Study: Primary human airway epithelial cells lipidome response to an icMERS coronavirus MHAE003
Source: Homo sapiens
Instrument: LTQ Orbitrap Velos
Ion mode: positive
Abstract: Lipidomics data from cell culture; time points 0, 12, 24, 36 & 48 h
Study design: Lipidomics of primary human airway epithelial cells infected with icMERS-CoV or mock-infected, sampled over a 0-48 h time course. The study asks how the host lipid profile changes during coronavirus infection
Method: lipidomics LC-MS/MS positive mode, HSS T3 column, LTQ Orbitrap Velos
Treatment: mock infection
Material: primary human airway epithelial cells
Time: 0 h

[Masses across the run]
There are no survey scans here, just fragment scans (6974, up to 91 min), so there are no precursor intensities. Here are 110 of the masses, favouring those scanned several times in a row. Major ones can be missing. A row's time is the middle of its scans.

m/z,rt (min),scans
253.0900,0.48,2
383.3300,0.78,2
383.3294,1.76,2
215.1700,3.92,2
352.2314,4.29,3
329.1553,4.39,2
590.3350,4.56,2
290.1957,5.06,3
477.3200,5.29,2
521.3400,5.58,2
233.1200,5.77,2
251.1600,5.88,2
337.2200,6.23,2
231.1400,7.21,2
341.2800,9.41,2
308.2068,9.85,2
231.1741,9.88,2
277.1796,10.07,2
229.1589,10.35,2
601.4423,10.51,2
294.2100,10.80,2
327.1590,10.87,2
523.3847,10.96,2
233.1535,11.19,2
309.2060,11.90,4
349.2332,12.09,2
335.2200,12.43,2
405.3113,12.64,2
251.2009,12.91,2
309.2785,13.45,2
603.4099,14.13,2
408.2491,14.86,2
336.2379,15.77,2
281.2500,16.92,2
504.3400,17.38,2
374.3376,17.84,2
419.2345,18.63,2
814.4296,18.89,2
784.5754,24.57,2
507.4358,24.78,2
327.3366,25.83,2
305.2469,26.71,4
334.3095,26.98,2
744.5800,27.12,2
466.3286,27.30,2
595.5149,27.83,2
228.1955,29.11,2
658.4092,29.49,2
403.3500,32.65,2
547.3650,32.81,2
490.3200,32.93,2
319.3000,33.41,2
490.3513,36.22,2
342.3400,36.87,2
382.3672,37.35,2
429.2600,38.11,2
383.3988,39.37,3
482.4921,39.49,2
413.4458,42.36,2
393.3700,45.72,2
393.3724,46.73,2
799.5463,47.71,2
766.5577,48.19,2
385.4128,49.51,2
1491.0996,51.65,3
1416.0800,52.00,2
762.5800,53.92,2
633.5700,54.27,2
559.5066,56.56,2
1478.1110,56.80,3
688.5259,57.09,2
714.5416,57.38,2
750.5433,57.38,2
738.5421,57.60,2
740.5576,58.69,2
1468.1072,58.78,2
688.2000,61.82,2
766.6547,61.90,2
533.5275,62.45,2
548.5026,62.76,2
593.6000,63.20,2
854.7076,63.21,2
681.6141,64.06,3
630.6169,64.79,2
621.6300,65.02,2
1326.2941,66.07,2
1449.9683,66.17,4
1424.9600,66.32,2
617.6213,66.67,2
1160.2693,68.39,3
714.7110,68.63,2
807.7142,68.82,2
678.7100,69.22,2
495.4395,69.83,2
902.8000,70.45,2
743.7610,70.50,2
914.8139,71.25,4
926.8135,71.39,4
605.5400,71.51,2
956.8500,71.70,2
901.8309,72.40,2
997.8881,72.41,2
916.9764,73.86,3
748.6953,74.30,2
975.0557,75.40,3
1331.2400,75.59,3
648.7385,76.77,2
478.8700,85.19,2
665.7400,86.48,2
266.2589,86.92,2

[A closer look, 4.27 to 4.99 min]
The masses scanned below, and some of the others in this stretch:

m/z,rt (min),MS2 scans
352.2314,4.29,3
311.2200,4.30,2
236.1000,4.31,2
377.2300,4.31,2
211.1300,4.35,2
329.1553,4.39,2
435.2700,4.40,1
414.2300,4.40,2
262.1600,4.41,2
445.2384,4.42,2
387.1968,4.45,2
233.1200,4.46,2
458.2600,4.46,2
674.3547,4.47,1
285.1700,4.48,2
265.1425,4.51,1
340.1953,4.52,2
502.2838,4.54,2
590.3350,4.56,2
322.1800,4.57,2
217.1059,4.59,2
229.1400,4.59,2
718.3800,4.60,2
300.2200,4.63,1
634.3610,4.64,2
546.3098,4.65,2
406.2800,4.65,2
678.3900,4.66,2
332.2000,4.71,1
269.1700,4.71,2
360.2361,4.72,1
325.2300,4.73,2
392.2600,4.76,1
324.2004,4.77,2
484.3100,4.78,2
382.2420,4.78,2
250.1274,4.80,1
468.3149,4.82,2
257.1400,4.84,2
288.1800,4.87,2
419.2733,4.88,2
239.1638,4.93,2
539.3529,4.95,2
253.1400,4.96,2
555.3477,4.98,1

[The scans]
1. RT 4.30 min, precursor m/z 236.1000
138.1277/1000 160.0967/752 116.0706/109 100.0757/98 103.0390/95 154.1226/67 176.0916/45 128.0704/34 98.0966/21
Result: Small ions: 116.0706 C5H10NO2+, 103.0390 C4H7O3+.

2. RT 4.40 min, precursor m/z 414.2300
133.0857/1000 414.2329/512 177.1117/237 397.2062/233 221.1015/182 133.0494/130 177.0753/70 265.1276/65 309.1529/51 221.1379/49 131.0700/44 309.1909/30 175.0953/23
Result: Mass differences fit NH3 to 397.2062. Ranked ion formulas (unconfirmed): C17H36NO10+, score 0.34.

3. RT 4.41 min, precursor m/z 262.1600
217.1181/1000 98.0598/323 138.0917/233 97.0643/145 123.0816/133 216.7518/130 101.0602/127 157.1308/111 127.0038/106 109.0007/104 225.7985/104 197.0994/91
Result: Small ions: 101.0602 C5H9O2+.

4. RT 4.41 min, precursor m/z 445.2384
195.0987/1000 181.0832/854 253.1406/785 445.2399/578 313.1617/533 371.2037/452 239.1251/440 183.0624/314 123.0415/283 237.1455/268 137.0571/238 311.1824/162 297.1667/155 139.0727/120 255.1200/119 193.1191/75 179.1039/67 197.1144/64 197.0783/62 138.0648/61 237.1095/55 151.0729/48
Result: Ion formula probably C20H38NaO9+. Estimated probability 0.69.
Peak formulas, by exact mass: 123.0415 = C5H8NaO2+; 137.0571 = C6H10NaO2+; 139.0727 = C6H12NaO2+; 151.0729 = C7H12NaO2+; 179.1039 = C9H16NaO2+; 181.0832 = C8H14NaO3+; 183.0624 = C7H12NaO4+; 193.1191 = C10H18NaO2+; 195.0987 = C9H16NaO3+; 197.0783 = C8H14NaO4+; 197.1144 = C9H18NaO3+; 237.1095 = C11H18NaO4+; 237.1455 = C12H22NaO3+; 239.1251 = C11H20NaO4+; 253.1406 = C12H22NaO4+; 255.1200 = C11H20NaO5+; 297.1667 = C14H26NaO5+; 311.1824 = C15H28NaO5+; 313.1617 = C14H26NaO6+; 371.2037 = C17H32NaO7+ (loss of C3H6O2); 445.2399 = precursor

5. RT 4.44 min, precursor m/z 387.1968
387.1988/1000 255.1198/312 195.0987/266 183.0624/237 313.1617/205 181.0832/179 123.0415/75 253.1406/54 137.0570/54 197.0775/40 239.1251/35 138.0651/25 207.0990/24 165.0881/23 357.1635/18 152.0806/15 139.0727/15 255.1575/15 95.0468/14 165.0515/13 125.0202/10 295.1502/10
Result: Likely formula C17H32O8 ([M+Na]+, ion C17H32NaO8+). Estimated probability 0.86.
Peak formulas, by exact mass: 95.0468 = C4H8NaO+; 123.0415 = C5H8NaO2+; 137.0570 = C6H10NaO2+; 139.0727 = C6H12NaO2+; 165.0515 = C7H10NaO3+; 165.0881 = C8H14NaO2+; 181.0832 = C8H14NaO3+; 183.0624 = C7H12NaO4+; 195.0987 = C9H16NaO3+; 197.0775 = C8H14NaO4+; 207.0990 = C10H16NaO3+; 239.1251 = C11H20NaO4+; 253.1406 = C12H22NaO4+; 255.1198 = C11H20NaO5+; 255.1575 = C12H24NaO4+; 313.1617 = C14H26NaO6+ (loss of C3H6O2); 387.1988 = precursor

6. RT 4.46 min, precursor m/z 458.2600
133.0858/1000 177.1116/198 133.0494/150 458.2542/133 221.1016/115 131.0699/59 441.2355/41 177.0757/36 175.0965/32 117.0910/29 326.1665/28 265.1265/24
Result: Ion formula probably C19H40NO11+. Estimated probability 0.66.
Peak formulas, by exact mass: 131.0699 = C6H11O3+; 133.0494 = C5H9O4+; 133.0858 = C6H13O3+; 177.1116 = C8H17O4+; 221.1016 = C9H17O6+; 441.2355 = C19H37O11+ (loss of NH3); 458.2542 = precursor

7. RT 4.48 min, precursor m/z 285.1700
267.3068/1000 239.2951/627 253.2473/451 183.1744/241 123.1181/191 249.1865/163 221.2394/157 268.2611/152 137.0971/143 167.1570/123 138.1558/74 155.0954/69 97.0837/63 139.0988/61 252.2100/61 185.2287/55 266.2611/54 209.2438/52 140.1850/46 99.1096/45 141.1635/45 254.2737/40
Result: Mass differences fit C6H10O5 to 123.1181. Small ions: 137.0971 C9H13O+.

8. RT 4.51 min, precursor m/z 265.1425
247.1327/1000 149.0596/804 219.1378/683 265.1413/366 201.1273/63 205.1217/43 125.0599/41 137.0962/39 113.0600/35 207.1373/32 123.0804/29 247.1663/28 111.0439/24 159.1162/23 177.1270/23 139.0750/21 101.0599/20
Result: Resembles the [M+H]+ spectrum of 5-(3,4-Dihydroxybenzyl)-4,5-dihydrofuran-2(3H)-one (O=C1CCC(Cc2ccc(O)c(O)c2)O1, m/z 209.0808); the precursor differs by +C4H8. That gives C15H20O4 ([M+H]+). The link is tentative.
Peak formulas, by exact mass: 149.0596 = C9H9O2+; 159.1162 = C12H15+; 177.1270 = C12H17O+ (loss of C3H4O3); 205.1217 = C13H17O2+ (loss of C2H4O2); 219.1378 = C14H19O2+ (loss of CH2O2); 247.1327 = C15H19O3+ (loss of H2O); 265.1413 = precursor

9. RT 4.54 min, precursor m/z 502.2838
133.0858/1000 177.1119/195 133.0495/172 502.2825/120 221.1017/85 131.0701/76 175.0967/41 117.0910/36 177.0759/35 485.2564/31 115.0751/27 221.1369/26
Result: Ranked ion formulas (unconfirmed): C21H44NO12+, score 0.76; C25H44NO7S+, score 0.08. The first would be C21H40O12 as [M+NH4]+. Assuming C21H44NO12+: assigned ions: 221.1017 C9H17O6+, 177.1119 C8H17O4+, 175.0967 C8H15O4+, 133.0858 C6H13O3+, 133.0495 C5H9O4+, 131.0701 C6H11O3+.

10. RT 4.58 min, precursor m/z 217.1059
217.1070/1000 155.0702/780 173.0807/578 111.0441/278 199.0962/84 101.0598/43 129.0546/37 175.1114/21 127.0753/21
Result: Ion formula probably C10H17O5+. This spectrum alone may not be enough to confirm it. Estimated probability 0.67.
Peak formulas, by exact mass: 101.0598 = C5H9O2+; 111.0441 = C6H7O2+; 129.0546 = C6H9O3+ (loss of C4H8O2); 155.0702 = C8H11O3+ (loss of C2H6O2); 173.0807 = C8H13O4+ (loss of C2H4O); 199.0962 = C10H15O4+ (loss of H2O); 217.1070 = precursor
Candidates, with the chance of each: Lactone G (AA-DEG), O=C1CCCCC(=O)OCCOCCO1 as [M+H]+: 0.27; bis(2-hydroxyethyl) hexanedioate, O=C(CCCCC(=O)OCCO)OCCO as [M+H-H2O]+: 0.11; none of these: 0.62

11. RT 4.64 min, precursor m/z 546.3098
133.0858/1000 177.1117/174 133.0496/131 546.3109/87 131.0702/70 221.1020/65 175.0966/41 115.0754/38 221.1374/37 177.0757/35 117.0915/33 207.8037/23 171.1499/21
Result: Likely formula C23H44O13 ([M+NH4]+, ion C23H48NO13+). Estimated probability 0.83.
Peak formulas, by exact mass: 131.0702 = C6H11O3+; 133.0496 = C5H9O4+; 133.0858 = C6H13O3+; 175.0966 = C8H15O4+; 177.1117 = C8H17O4+; 221.1020 = C9H17O6+; 546.3109 = precursor
Candidates for C23H44O13 [M+NH4]+, with the chance of each: C=COCCOCCOCCOCCOCCOCCOCCOCCOCCOCCOC(=O)O (in silico): 0.09; O=CCOCCOCCOCCOCCOCCOCCOCCOCCOCCOCCC(=O)O: 0.04; CC(=O)OCCOCCOCCOCCOCCOCCOCCOCCOCCOCCC(=O)O: 0.03; C=COC(=O)OCCOCCOCCOCCOCCOCCOCCOCCOCCOCCO (in silico): 0.03; none of these: 0.81

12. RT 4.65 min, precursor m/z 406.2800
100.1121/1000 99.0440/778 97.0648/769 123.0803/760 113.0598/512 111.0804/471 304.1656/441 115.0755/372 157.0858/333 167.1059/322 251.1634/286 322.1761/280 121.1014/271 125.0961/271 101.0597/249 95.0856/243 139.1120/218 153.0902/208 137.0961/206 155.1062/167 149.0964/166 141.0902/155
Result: Small ions: 149.0964 C10H13O+, 139.1120 C9H15O+, 121.1014 C9H13+, 100.1121 C6H14N+, 95.0856 C7H11+. Ranked ion formulas (unconfirmed): C20H40NO7+, score 0.30.

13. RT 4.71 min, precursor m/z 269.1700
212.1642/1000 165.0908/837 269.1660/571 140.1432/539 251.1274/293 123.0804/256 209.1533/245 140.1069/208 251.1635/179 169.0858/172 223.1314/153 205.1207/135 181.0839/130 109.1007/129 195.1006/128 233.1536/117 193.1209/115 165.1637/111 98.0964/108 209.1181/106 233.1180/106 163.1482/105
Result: Small ions: 165.1637 C12H21+, 163.1482 C12H19+, 140.1432 C9H18N+, 98.0964 C6H12N+.

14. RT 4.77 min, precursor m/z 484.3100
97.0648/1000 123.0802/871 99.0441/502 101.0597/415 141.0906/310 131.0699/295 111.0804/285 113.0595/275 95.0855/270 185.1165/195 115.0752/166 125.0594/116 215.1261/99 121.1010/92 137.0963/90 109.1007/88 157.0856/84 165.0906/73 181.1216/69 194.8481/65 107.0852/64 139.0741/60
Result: Likely formula C22H42O10 ([M+NH4]+, ion C22H46NO10+). Estimated probability 0.72.
Peak formulas, by exact mass: 95.0855 = C7H11+; 97.0648 = C6H9O+; 99.0441 = C5H7O2+; 101.0597 = C5H9O2+; 107.0852 = C8H11+; 109.1007 = C8H13+; 111.0804 = C7H11O+; 113.0595 = C6H9O2+; 115.0752 = C6H11O2+; 121.1010 = C9H13+; 123.0802 = C8H11O+; 125.0594 = C7H9O2+; 131.0699 = C6H11O3+; 137.0963 = C9H13O+; 141.0906 = C8H13O2+; 157.0856 = C8H13O3+; 165.0906 = C10H13O2+; 181.1216 = C11H17O2+; 185.1165 = C10H17O3+

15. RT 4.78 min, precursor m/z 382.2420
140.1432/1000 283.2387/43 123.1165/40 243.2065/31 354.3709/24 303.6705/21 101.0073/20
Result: Ion formula probably C17H36NO8+. Another ion of the same compound would help confirm this. Estimated probability 0.63.

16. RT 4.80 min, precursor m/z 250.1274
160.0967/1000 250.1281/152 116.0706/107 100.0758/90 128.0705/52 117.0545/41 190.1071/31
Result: Likely formula C10H19NO6 ([M+H]+, ion C10H20NO6+). Estimated probability 0.97. Class: Carboxylic acids and derivatives.
Peak formulas, by exact mass: 100.0758 = C5H10NO+; 116.0706 = C5H10NO2+; 117.0545 = C5H9O3+; 128.0705 = C6H10NO2+; 160.0967 = C7H14NO3+ (loss of C3H6O3); 250.1281 = precursor

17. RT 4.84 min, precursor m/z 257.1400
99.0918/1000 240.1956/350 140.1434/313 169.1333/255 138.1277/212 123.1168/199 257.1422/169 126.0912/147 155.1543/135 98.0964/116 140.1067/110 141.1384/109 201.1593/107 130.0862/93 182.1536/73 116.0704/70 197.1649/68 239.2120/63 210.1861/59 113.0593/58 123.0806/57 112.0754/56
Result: Small ions: 155.1543 C9H19N2+, 141.1384 C8H17N2+, 140.1434 C9H18N+, 138.1277 C9H16N+, 123.1168 C9H15+, 99.0918 C5H11N2+, 98.0964 C6H12N+.

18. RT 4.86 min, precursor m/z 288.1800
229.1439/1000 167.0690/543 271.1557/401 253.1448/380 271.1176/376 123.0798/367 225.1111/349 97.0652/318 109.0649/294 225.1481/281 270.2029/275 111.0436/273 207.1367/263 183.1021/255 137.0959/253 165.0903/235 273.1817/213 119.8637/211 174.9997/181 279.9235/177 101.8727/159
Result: Ion formula probably C14H26NO5+. Estimated probability 0.79.
Peak formulas, by exact mass: 97.0652 = C6H9O+; 109.0649 = C7H9O+; 111.0436 = C6H7O2+; 123.0798 = C8H11O+; 137.0959 = C9H13O+; 183.1021 = C10H15O3+; 207.1367 = C13H19O2+; 225.1111 = C12H17O4+; 225.1481 = C13H21O3+ (loss of CH5NO2); 229.1439 = C12H21O4+ (loss of C2H5NO); 253.1448 = C14H21O4+ (loss of H2O + NH3); 271.1557 = C14H23O5+ (loss of NH3)

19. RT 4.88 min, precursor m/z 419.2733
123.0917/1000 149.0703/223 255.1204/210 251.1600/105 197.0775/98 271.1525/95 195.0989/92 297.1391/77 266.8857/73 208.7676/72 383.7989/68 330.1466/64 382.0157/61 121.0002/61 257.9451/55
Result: Small ions: 123.0917 C7H11N2+. Ranked ion formulas (unconfirmed): C20H39N2O7+, score 0.10.

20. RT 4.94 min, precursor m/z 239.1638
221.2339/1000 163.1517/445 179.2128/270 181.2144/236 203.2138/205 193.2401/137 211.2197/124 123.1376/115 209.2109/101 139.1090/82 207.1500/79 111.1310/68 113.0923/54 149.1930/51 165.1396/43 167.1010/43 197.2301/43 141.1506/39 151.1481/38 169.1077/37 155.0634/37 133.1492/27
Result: Ion formula C14H23O3+; adduct and structure open. This scan alone may not settle the call. Some main peaks are unassigned, so the spectrum may be mixed.

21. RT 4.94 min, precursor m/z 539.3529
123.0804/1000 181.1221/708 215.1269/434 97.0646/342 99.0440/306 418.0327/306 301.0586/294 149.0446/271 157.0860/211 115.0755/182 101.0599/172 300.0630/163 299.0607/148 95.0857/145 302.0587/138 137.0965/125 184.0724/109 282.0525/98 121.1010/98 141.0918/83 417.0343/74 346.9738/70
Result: Small ions: 141.0918 C8H13O2+, 137.0965 C9H13O+, 121.1010 C9H13+, 95.0857 C7H11+.

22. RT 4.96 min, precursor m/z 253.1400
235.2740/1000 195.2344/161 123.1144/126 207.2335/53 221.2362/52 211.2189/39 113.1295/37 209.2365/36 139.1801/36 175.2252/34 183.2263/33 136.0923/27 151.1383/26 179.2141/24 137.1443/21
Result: Ion formula probably C12H22NaO4+. This scan alone may not settle the call. Some main peaks are unassigned, so the spectrum may be mixed.

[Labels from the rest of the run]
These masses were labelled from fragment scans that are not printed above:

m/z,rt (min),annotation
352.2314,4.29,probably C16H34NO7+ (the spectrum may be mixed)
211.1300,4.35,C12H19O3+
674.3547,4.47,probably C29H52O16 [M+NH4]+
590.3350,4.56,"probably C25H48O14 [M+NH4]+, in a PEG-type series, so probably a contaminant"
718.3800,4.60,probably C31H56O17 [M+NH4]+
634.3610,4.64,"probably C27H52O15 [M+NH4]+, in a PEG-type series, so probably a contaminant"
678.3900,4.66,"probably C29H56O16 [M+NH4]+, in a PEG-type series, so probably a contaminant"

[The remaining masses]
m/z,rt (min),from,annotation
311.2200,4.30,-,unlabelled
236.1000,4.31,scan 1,unlabelled
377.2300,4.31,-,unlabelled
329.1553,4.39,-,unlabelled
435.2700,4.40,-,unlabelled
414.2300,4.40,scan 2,unlabelled
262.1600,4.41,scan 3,unlabelled
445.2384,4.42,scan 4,tentatively C20H38NaO9+
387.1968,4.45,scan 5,probably C17H32O8 [M+Na]+
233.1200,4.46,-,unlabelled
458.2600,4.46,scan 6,"tentatively C19H40NO11+, in a PEG-type series, so probably a contaminant"
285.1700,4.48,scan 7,unlabelled
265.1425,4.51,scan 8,probably C15H20O4 [M+H]+
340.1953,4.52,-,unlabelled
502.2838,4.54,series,"likely a PEG-type polymer or detergent, one of a series 44.026 Da apart in neutral mass"
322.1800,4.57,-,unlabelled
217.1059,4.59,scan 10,tentatively C10H17O5+
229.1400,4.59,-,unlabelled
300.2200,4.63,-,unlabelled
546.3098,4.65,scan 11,"probably C23H44O13 [M+NH4]+, in a PEG-type series, so probably a contaminant"
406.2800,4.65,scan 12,unlabelled
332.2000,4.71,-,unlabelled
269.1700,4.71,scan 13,unlabelled
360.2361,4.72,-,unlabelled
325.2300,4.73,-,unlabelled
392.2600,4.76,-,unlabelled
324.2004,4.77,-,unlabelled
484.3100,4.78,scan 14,probably C22H42O10 [M+NH4]+
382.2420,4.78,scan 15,tentatively C17H36NO8+
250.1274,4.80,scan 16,probably C10H19NO6 [M+H]+
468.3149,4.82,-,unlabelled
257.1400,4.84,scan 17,unlabelled
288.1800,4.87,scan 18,tentatively C14H26NO5+
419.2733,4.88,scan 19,unlabelled
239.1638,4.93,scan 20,probably C14H23O3+ (the spectrum may be mixed)
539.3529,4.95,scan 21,unlabelled
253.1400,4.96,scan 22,tentatively C12H22NaO4+ (the spectrum may be mixed)
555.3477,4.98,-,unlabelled